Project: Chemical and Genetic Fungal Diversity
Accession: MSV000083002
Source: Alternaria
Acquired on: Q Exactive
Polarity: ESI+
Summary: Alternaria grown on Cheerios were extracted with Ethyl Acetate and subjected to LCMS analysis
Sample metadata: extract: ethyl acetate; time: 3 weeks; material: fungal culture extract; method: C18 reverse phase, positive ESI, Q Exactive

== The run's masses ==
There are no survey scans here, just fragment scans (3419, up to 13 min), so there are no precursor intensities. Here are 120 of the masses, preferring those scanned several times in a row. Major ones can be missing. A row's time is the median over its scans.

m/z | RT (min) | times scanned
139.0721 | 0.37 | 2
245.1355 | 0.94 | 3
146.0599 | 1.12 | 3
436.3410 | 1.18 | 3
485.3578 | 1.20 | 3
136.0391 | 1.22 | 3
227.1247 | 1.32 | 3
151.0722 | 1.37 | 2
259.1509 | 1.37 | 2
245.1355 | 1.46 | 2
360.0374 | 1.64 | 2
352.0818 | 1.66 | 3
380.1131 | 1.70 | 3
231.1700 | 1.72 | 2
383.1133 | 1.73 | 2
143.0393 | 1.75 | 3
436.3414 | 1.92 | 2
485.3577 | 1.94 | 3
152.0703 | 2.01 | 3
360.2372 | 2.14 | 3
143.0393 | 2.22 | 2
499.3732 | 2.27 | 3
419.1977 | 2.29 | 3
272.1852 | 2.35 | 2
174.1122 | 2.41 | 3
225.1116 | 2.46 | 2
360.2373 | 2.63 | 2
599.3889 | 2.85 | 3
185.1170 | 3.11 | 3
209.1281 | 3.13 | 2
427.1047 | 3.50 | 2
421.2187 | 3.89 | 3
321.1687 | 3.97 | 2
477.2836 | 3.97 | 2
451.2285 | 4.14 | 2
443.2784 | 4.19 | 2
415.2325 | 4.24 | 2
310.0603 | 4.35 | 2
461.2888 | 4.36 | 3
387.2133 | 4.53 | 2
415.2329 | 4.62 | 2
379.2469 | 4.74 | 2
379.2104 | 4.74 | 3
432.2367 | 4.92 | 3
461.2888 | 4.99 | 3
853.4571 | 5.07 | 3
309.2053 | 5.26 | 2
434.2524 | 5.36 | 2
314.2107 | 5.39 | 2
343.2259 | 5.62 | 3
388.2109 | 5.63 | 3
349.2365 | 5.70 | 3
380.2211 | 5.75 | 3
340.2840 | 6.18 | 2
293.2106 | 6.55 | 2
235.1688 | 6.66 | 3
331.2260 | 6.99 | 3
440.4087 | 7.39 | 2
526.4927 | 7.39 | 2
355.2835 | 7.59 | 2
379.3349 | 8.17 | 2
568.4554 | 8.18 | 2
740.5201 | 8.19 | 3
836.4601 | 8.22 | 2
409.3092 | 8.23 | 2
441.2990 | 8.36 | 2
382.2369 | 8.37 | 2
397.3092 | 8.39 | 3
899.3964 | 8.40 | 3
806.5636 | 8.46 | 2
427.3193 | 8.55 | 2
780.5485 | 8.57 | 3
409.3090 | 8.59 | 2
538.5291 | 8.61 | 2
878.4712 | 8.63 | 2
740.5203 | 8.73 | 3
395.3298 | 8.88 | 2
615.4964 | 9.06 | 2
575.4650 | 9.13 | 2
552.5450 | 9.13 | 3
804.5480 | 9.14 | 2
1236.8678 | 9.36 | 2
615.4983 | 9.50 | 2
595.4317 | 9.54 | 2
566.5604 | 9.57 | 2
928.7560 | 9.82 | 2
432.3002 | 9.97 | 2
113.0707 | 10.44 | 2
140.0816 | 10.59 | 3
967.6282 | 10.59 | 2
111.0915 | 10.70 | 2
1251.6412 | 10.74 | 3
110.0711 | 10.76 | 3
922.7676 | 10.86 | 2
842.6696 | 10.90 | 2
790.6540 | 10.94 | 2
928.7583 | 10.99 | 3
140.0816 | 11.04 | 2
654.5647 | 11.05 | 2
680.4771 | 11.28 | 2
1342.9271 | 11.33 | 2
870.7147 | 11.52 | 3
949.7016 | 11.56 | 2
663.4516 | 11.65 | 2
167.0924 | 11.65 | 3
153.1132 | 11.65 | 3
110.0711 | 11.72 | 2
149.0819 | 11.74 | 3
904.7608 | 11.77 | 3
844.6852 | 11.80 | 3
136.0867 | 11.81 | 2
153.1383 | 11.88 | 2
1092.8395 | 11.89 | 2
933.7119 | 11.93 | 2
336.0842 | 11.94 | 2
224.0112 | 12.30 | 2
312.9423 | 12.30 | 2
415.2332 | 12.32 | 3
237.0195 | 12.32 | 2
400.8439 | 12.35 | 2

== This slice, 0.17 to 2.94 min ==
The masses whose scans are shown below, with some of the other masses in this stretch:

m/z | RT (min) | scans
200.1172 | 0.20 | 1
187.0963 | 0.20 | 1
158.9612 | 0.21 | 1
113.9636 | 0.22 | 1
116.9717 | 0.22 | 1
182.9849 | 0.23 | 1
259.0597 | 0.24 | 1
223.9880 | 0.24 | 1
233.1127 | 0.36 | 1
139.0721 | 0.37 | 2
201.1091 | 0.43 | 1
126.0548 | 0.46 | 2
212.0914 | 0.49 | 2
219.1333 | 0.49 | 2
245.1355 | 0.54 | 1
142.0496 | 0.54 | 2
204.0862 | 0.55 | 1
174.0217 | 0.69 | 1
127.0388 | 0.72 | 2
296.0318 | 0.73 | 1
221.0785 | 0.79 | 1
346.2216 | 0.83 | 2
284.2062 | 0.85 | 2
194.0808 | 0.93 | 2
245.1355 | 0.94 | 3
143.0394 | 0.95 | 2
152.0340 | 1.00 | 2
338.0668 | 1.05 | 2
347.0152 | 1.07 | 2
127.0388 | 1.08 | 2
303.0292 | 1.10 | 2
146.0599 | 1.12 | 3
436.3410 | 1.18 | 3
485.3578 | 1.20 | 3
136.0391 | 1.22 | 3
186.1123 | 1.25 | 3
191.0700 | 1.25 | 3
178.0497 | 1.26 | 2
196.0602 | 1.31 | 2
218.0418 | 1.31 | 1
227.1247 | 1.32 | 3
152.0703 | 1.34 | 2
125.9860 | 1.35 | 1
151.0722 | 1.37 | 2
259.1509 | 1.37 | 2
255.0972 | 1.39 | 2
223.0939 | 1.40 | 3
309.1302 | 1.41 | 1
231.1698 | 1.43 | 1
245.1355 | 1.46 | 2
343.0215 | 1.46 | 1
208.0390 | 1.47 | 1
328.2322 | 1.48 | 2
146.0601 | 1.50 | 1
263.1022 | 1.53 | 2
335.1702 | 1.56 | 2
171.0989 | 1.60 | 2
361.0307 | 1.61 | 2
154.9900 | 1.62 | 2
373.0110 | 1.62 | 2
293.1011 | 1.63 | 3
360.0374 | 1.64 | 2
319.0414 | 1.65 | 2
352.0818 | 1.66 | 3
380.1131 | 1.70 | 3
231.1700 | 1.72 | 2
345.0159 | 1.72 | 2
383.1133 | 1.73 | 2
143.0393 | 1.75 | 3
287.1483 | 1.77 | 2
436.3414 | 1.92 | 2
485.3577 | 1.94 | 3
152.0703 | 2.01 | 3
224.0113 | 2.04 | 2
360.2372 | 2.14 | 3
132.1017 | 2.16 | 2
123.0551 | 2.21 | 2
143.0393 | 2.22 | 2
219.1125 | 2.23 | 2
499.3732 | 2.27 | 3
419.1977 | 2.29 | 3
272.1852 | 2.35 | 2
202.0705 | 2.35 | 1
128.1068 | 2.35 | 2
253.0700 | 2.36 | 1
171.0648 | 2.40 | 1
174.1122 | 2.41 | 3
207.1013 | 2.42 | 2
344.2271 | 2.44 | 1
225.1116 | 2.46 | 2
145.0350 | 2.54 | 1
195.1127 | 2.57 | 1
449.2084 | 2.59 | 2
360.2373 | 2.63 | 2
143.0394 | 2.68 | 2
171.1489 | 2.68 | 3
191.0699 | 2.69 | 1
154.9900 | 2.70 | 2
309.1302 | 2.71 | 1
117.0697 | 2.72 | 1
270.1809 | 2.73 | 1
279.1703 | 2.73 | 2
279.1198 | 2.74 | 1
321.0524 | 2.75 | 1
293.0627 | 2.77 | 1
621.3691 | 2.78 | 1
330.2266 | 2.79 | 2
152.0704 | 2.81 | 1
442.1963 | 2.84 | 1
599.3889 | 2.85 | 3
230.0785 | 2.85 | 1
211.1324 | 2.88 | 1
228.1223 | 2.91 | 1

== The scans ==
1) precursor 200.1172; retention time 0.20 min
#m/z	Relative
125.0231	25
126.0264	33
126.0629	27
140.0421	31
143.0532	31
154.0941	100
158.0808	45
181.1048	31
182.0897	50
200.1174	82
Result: No annotation.

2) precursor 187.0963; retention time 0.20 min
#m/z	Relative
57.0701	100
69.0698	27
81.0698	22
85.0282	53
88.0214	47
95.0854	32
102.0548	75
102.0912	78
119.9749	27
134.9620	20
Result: Best ion formula, uncertain: C9H15O4+. (p = 0.56).
Assigned peaks:
- 57.0701 = C4H9+
- 69.0698 = C5H9+
- 81.0698 = C6H9+
- 85.0282 = C4H5O2+
- 95.0854 = C7H11+

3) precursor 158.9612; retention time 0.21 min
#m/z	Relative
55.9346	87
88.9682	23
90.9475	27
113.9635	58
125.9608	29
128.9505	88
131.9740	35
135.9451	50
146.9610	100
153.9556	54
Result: Likely inorganic or metal-containing ion. (p = 0.80)

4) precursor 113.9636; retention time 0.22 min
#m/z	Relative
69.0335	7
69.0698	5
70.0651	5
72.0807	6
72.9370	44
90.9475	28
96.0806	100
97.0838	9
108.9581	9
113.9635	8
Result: Probably not a sample metabolite as such: iron adduct ion, FeC2H4NO+. A better scan would help confirm this. (p = 0.95)

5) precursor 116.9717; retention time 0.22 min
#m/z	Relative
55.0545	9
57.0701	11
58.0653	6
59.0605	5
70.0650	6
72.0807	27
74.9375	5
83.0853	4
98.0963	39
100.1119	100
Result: No confident match or formula.

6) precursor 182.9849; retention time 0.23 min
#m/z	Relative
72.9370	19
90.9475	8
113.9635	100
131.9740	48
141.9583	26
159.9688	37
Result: Likely inorganic or metal-containing ion. (p = 0.80)

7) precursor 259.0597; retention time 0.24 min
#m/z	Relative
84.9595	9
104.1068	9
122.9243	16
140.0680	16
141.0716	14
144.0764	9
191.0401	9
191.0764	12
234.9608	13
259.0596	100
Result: By mass alone: 144.0764 C5H10N3O2+, 104.1068 C5H14NO+. Possible markers: 104.1068 (choline).

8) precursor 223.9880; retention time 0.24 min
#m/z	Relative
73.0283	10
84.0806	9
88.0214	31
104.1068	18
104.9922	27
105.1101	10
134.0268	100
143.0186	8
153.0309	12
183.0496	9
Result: Likely inorganic or metal-containing ion. A better scan would help confirm this. (p = 0.78)

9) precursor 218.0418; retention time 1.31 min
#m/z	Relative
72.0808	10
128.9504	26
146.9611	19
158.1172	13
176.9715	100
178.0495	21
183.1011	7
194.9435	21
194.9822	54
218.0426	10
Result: Ion C9H9NNaO4+, likely [M+Na]+ of C9H9NO4; structure open. Much of the strong signal is not assigned to this ion.

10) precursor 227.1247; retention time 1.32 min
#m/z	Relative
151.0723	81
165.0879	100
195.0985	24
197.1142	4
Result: Neutral losses: CH4O to 195.0985. Ranked ion formulas (unconfirmed): C10H20NaO4+, score 0.09.

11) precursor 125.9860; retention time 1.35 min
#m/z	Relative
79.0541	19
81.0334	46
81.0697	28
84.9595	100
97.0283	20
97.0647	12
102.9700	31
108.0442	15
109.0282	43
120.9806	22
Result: Unknown.

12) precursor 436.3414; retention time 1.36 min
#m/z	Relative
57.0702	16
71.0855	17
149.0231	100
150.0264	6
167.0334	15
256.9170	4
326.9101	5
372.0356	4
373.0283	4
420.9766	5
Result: Tentatively Diisononyl phthalate, CC(C)CCCCCCOC(=O)c1ccccc1C(=O)OCCCCCCC(C)C or a related isomer (C26H42O4, [M+NH4]+). (p = 0.56). Likely class: Benzene and substituted derivatives. A better scan would help confirm this.
Assigned peaks:
- 57.0702 = C4H9+
- 71.0855 = C5H11+
- 149.0231 = C8H5O3+
- 167.0334 = C8H7O4+
Ranked candidates for C26H42O4 [M+NH4]+:
- 41% Diisononyl phthalate, CC(C)CCCCCCOC(=O)c1ccccc1C(=O)OCCCCCCC(C)C
- 5% bis(3,5,5-trimethylhexyl) benzene-1,3-dicarboxylate, CC(CCOC(=O)c1cccc(C(=O)OCCC(C)CC(C)(C)C)c1)CC(C)(C)C
- 4% bis(7-methyloctyl) benzene-1,4-dicarboxylate, CC(C)CCCCCCOC(=O)c1ccc(C(=O)OCCCCCCC(C)C)cc1
- 4% bis(2-ethylheptyl) benzene-1,4-dicarboxylate, CCCCCC(CC)COC(=O)c1ccc(C(=O)OCC(CC)CCCCC)cc1
- 4% Dinonyl phthalate, CCCCCCCCCOC(=O)c1ccccc1C(=O)OCCCCCCCCC
- 42% none of these

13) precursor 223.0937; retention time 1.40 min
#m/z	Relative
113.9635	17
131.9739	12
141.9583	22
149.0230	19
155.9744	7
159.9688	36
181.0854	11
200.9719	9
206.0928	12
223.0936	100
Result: Ion formula C10H16NaO4+; adduct and structure open. Another ion of the same compound would help confirm this.

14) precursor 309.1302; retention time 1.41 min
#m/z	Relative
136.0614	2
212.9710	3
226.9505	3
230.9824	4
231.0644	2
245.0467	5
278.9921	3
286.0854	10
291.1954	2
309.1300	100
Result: Best ion formula, uncertain: C14H22NaO6+. A better scan would help confirm this.

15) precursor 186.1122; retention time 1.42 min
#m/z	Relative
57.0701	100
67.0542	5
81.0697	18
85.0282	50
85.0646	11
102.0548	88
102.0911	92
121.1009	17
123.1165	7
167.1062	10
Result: Ion C9H16NO3+, likely [M+H]+ of C9H15NO3; structure open. (p = 0.83).
Assigned peaks:
- 57.0701 = C4H9+
- 67.0542 = C5H7+
- 81.0697 = C6H9+
- 85.0282 = C4H5O2+
- 85.0646 = C5H9O+
- 102.0548 = C4H8NO2+
- 102.0911 = C5H12NO+
Ranked candidates for C9H15NO3 [M+H]+:
- 7% CC(=O)CC(=O)NC(=O)CC(C)C (in silico)
- 6% 2-methyl-N-(3-oxobutanoyl)butanamide, CCC(C)C(=O)NC(=O)CC(C)=O
- 4% N-(3-oxobutanoyl)pentanamide, CCCCC(=O)NC(=O)CC(C)=O
- 83% none of these

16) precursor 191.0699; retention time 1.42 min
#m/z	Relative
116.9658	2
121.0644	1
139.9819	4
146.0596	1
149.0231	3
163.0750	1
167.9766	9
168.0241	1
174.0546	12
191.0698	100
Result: Best ion formula, uncertain: C11H11O3+. A better scan would help confirm this.

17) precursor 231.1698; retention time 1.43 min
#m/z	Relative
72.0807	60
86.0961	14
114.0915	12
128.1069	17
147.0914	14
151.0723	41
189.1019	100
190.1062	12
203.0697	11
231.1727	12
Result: Ion formula C11H23N2O3+; adduct and structure open. A better scan would help confirm this.

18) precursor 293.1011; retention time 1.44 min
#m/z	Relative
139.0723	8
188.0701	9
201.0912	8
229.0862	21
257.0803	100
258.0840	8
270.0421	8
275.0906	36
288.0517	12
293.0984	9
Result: Likely Altenuene, COc1cc(O)c2c(c1)C1=CC(O)C(O)CC1(C)OC2=O (C15H16O6, [M+H]+). (p = 0.88).
Assigned peaks:
- 201.0912 = C13H13O2+
- 229.0862 = C14H13O3+
- 257.0803 = C15H13O4+
- 275.0906 = C15H15O5+
- 293.0984 = C15H17O6+ (precursor)
Ranked candidates for C15H16O6 [M+H]+:
- 88% Altenuene, COc1cc(O)c2c(c1)C1=CC(O)C(O)CC1(C)OC2=O
- 12% none of these

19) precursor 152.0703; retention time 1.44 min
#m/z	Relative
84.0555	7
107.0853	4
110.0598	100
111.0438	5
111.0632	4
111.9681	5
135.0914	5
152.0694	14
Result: [M+H]+ of C8H9NO2; best candidate, uncertain: Acetaminophen, CC(=O)Nc1ccc(O)cc1. (p = 0.51).
Assigned peaks:
- 110.0598 = C6H8NO+
- 111.0438 = C6H7O2+
- 152.0694 = C8H10NO2+ (precursor)
Ranked candidates for C8H9NO2 [M+H]+:
- 51% Acetaminophen, CC(=O)Nc1ccc(O)cc1
- 13% 3-Acetamidophenol, CC(=O)Nc1cccc(O)c1
- 3% N-(6-oxocyclohexa-1,4-dien-1-yl)acetamide, CC(=O)NC1=CCC=CC1=O
- 33% none of these

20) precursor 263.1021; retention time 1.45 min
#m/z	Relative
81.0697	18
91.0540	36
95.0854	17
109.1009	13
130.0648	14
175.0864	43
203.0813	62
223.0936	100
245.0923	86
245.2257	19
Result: Ion C13H15N2O4+, likely [M+H]+ of C13H14N2O4; structure open. (p = 0.97).
Assigned peaks:
- 81.0697 = C6H9+
- 91.0540 = C7H7+
- 95.0854 = C7H11+
- 130.0648 = C9H8N+
- 175.0864 = C10H11N2O+
- 203.0813 = C11H11N2O2+
- 245.0923 = C13H13N2O3+
Ranked candidates for C13H14N2O4 [M+H]+:
- 46% O=C(O)CC1NC(=O)C(Cc2ccccc2)NC1=O
- 54% none of these

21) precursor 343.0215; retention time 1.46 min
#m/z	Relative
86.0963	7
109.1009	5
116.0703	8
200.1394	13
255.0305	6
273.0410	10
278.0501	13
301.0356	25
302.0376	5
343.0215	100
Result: By mass alone: 116.0703 C5H10NO2+, 109.1009 C8H13+, 86.0963 C5H12N+. Possible markers: 86.0963 (leucine or isoleucine immonium).

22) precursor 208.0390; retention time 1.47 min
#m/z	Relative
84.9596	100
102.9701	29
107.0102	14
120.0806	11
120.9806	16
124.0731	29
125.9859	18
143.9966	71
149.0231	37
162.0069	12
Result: Likely inorganic or metal-containing ion. A better scan would help confirm this. (p = 0.78)

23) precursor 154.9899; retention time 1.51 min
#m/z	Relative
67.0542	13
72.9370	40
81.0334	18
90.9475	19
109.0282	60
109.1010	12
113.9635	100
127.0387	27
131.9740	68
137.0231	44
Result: Probably not a sample metabolite as such: iron adduct ion, FeC4H7N2O+. (p = 0.93)

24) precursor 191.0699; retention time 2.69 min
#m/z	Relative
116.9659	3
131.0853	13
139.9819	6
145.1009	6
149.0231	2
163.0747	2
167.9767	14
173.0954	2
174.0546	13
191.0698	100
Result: Best ion formula, uncertain: C11H11O3+. A better scan would help confirm this.

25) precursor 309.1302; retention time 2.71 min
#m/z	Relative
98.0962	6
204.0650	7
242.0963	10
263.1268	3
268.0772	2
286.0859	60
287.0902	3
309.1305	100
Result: Best ion formula, uncertain: C14H22NaO6+. Another ion of the same compound would help confirm this.

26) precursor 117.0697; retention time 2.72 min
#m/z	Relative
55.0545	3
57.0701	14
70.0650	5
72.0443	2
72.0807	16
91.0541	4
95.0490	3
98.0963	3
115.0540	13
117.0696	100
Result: By mass alone: 115.0540 C9H7+, 91.0541 C7H7+, 55.0545 C4H7+. Possible markers: 91.0541 (benzyl or tropylium).

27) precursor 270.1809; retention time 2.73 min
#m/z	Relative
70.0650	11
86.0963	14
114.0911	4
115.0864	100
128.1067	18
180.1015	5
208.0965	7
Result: Ion C13H24N3O3+, likely [M+H]+ of C13H23N3O3; structure open. (p = 0.76).
Assigned peaks:
- 70.0650 = C4H8N+
- 86.0963 = C5H12N+
- 114.0911 = C6H12NO+
- 115.0864 = C5H11N2O+
- 128.1067 = C7H14NO+
- 180.1015 = C10H14NO2+

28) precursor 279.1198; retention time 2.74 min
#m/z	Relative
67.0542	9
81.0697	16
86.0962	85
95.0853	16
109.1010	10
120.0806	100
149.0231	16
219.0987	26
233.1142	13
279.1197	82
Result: Neutral losses: CH2O2 to 233.1142, C2H4O2 to 219.0987. By mass alone: 120.0806 C8H10N+, 109.1010 C8H13+, 95.0853 C7H11+, 86.0962 C5H12N+, 81.0697 C6H9+, 67.0542 C5H7+. Possible markers: 120.0806 (phenylalanine immonium), 86.0962 (leucine or isoleucine immonium).

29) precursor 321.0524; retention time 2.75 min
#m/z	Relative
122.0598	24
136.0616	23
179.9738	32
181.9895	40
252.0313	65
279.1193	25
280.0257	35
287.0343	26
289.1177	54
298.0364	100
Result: Probably not a sample metabolite as such: iron adduct ion, FeC13H17N2O4+. (p = 0.72)

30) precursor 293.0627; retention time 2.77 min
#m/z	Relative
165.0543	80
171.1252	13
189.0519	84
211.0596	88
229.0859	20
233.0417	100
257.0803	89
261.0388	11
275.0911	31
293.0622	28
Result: Best ion formula, uncertain: C12H14NaO7+. (p = 0.63).
Assigned peaks:
- 165.0543 = C9H9O3+
- 189.0519 = C9H10NaO3+
- 211.0596 = C10H11O5+
- 233.0417 = C10H10NaO5+
- 293.0622 = C12H14NaO7+ (precursor)

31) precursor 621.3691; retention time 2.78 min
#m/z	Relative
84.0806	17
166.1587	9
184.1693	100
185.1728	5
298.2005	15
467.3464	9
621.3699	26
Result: By mass alone: 166.1587 C11H20N+, 84.0806 C5H10N+. Possible markers: 84.0806 (lysine or pipecolate immonium). Ranked ion formulas (unconfirmed): C28H53N4O11+, score 0.18.

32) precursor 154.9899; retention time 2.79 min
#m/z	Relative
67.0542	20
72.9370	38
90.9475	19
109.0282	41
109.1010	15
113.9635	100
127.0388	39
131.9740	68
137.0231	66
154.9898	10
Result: Probably not a sample metabolite as such: iron adduct ion, FeC4H7N2O+. (p = 0.93)

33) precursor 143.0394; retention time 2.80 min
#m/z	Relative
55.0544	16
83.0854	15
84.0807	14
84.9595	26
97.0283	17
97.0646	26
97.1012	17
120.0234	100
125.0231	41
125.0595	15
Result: By mass alone: 97.0646 C6H9O+.

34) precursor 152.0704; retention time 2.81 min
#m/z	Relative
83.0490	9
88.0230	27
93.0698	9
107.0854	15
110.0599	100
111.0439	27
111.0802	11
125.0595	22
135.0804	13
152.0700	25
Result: Ion C8H10NO2+, likely [M+H]+ of C8H9NO2; structure open. (p = 0.87).
Assigned peaks:
- 83.0490 = C5H7O+
- 93.0698 = C7H9+
- 110.0599 = C6H8NO+
- 111.0439 = C6H7O2+
- 125.0595 = C7H9O2+
- 152.0700 = C8H10NO2+ (precursor)
Ranked candidates for C8H9NO2 [M+H]+:
- 26% Acetaminophen, CC(=O)Nc1ccc(O)cc1
- 7% N-[(E)-2-(furan-3-yl)ethenyl]acetamide, CC(=O)NC=Cc1ccoc1
- 6% 3-Acetamidophenol, CC(=O)Nc1cccc(O)c1
- 61% none of these

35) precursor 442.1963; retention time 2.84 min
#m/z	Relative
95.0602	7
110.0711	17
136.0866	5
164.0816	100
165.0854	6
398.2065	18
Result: Ion C23H28N3O6+, likely [M+H]+ of C23H27N3O6; structure open. (p = 0.86).
Assigned peaks:
- 95.0602 = C5H7N2+
- 110.0711 = C5H8N3+
- 136.0866 = C7H10N3+
- 164.0816 = C8H10N3O+
- 398.2065 = C22H28N3O4+

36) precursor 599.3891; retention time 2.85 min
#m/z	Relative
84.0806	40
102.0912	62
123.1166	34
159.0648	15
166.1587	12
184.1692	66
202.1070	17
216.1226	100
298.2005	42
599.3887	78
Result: Best ion formula, uncertain: C31H55N2O9+. (p = 0.67).
Assigned peaks:
- 84.0806 = C5H10N+
- 102.0912 = C5H12NO+
- 123.1166 = C9H15+
- 159.0648 = C7H11O4+
- 166.1587 = C11H20N+
- 184.1692 = C11H22NO+
- 202.1070 = C9H16NO4+
- 216.1226 = C10H18NO4+
- 298.2005 = C16H28NO4+
- 599.3887 = C31H55N2O9+ (precursor)

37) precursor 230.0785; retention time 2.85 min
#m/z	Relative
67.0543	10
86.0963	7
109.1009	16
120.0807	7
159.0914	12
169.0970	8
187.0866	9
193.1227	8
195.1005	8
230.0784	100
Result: Ion C11H13NNaO3+, likely [M+Na]+ of C11H13NO3; structure open. Another ion of the same compound would help confirm this. (p = 0.72).
Assigned peaks:
- 67.0543 = C5H7+
- 109.1009 = C8H13+
- 120.0807 = C8H10N+
- 230.0784 = C11H13NNaO3+ (precursor)

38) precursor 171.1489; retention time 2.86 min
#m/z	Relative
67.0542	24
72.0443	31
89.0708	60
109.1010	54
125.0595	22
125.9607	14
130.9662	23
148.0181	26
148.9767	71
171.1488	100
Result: Best ion formula, uncertain: C9H19N2O+.

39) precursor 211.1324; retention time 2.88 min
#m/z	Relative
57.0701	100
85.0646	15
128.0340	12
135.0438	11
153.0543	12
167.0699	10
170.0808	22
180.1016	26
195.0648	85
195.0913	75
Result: Ion C12H19O3+, likely [M+H]+ of C12H18O3; structure open. Much of the strong signal is not assigned to this ion.

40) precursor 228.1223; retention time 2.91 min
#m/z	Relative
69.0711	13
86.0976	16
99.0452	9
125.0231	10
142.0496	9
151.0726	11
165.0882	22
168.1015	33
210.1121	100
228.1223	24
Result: Ion C11H18NO4+, likely [M+H]+ of C11H17NO4; structure open. (p = 0.79).
Assigned peaks:
- 125.0231 = C6H5O3+
- 142.0496 = C6H8NO3+
- 168.1015 = C9H14NO2+
- 210.1121 = C11H16NO3+
- 228.1223 = C11H18NO4+ (precursor)

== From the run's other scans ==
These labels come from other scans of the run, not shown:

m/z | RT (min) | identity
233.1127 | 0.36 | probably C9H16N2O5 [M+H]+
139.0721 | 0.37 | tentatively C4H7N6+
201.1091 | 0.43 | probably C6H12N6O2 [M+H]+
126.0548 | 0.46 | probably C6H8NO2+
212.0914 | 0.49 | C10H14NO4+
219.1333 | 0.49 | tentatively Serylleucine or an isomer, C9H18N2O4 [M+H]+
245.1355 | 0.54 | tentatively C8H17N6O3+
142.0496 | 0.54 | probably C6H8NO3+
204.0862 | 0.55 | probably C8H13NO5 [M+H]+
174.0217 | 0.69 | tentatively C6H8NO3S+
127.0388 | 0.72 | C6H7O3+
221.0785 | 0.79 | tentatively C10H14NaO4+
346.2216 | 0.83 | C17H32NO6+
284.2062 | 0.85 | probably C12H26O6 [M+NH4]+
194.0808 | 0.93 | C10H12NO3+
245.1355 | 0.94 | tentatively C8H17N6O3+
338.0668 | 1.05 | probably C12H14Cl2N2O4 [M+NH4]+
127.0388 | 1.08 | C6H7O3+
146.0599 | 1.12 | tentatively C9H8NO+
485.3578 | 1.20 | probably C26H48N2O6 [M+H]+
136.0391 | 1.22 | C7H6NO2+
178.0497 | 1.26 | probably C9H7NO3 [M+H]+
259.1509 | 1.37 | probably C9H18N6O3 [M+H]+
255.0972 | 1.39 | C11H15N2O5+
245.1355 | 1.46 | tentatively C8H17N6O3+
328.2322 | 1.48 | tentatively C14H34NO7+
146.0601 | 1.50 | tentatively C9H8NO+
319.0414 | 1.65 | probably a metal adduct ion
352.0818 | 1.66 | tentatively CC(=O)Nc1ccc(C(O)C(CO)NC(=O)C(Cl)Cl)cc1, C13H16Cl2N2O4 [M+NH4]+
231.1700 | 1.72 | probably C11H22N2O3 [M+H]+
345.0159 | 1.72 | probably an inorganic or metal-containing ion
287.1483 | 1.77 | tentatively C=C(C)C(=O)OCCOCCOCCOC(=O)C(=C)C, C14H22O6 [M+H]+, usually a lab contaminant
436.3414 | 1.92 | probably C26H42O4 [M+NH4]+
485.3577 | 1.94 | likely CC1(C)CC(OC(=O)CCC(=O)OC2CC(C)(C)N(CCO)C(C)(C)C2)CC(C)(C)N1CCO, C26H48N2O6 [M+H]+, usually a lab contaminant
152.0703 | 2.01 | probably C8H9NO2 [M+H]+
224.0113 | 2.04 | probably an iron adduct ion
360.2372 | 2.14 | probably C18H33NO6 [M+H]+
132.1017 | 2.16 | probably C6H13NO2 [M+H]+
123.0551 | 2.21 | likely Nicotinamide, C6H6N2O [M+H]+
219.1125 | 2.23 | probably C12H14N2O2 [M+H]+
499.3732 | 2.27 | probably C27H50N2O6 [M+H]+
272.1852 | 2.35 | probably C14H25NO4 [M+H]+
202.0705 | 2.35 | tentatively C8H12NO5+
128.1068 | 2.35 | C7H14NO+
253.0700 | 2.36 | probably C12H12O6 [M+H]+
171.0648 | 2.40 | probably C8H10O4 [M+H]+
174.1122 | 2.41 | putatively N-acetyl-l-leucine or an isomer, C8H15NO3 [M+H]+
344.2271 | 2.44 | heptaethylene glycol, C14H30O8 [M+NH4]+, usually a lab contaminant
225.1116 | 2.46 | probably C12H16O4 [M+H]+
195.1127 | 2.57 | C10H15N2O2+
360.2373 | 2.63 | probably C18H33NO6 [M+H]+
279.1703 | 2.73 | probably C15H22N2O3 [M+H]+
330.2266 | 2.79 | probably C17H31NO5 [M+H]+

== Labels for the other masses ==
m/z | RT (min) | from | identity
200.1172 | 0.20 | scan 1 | unknown
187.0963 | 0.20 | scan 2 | tentatively C9H15O4+
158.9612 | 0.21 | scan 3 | probably an inorganic or metal-containing ion
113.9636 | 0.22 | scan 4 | probably an iron adduct ion
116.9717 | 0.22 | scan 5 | unknown
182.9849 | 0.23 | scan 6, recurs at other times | probably an inorganic or metal-containing ion (perhaps background, or a peak's tail)
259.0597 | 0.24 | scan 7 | unknown
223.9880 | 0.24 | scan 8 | probably an inorganic or metal-containing ion
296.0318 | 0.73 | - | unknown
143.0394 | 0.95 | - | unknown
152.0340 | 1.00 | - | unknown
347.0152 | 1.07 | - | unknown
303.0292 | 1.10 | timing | probably [M+H-H2O]+ of the molecule that gives 338.0668 (C12H14Cl2N2O4)
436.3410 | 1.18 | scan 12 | tentatively Diisononyl phthalate or an isomer, C26H42O4 [M+NH4]+, usually a lab contaminant
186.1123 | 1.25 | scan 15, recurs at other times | probably C9H15NO3 [M+H]+ (perhaps background, or a peak's tail)
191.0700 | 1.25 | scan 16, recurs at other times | tentatively C11H11O3+ (perhaps background, or a peak's tail)
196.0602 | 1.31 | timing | probably [M+H]+ of the molecule that gives 218.0418 (C9H9NO4)
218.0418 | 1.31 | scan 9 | probably C9H9NO4 [M+Na]+ (the spectrum may be mixed)
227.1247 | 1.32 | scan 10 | unknown
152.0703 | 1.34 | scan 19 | tentatively Acetaminophen, C8H9NO2 [M+H]+
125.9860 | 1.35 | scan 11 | unknown
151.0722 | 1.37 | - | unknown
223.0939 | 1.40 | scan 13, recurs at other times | probably C10H16NaO4+ (perhaps background, or a peak's tail)
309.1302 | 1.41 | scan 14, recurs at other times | tentatively C14H22NaO6+ (perhaps background, or a peak's tail)
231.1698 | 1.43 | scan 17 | probably C11H23N2O3+
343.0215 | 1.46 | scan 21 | unknown
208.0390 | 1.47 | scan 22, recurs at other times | probably an inorganic or metal-containing ion (perhaps background, or a peak's tail)
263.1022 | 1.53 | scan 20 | probably C13H14N2O4 [M+H]+
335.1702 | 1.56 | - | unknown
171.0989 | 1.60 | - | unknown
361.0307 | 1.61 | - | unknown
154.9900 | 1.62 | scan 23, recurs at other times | probably an iron adduct ion (perhaps background, or a peak's tail)
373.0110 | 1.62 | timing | probably [M+K]+ of the molecule that gives 352.0818 (tentatively CC(=O)Nc1ccc(C(O)C(CO)NC(=O)C(Cl)Cl)cc1)
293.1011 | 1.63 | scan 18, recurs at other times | likely Altenuene, C15H16O6 [M+H]+ (perhaps background, or a peak's tail)
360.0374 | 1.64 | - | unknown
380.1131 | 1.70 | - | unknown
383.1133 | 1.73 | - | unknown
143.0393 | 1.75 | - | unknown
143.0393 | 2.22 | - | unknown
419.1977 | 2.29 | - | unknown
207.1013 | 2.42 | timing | probably [M+H-H2O]+ of the molecule that gives 225.1116 (C12H16O4)
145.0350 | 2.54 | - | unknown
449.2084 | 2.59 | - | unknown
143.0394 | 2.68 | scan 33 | unknown
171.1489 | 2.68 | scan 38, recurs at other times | tentatively C9H19N2O+ (perhaps background, or a peak's tail)
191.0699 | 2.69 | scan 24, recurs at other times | tentatively C11H11O3+ (perhaps background, or a peak's tail)
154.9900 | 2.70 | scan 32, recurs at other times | probably an iron adduct ion (perhaps background, or a peak's tail)
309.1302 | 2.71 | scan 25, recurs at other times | tentatively C14H22NaO6+ (perhaps background, or a peak's tail)
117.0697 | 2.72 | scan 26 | unknown
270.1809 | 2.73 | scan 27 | probably C13H23N3O3 [M+H]+
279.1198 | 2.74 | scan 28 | unknown
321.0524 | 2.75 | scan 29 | probably an iron adduct ion
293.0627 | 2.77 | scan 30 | tentatively C12H14NaO7+
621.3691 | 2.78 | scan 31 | unknown
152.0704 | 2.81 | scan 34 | probably C8H9NO2 [M+H]+
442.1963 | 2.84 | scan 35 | probably C23H27N3O6 [M+H]+
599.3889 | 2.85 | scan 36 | tentatively C31H55N2O9+
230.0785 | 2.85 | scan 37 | probably C11H13NO3 [M+Na]+
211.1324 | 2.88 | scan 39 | probably C12H18O3 [M+H]+ (the spectrum may be mixed)
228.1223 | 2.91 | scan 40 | probably C11H17NO4 [M+H]+

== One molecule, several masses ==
- At 1.05 min, 2 masses probably come from one molecule, C12H14Cl2N2O4: 338.0668 [M+NH4]+ and 303.0292 [M+H-H2O]+.
- At 1.31 min, 2 masses probably come from one molecule, C9H9NO4: 218.0418 [M+Na]+ and 196.0602 [M+H]+.
- At 1.66 min, 2 masses probably come from one molecule, tentatively CC(=O)Nc1ccc(C(O)C(CO)NC(=O)C(Cl)Cl)cc1 (C13H16Cl2N2O4): 352.0818 [M+NH4]+ and 373.0110 [M+K]+.
- At 2.46 min, 2 masses probably come from one molecule, C12H16O4: 225.1116 [M+H]+ and 207.1013 [M+H-H2O]+.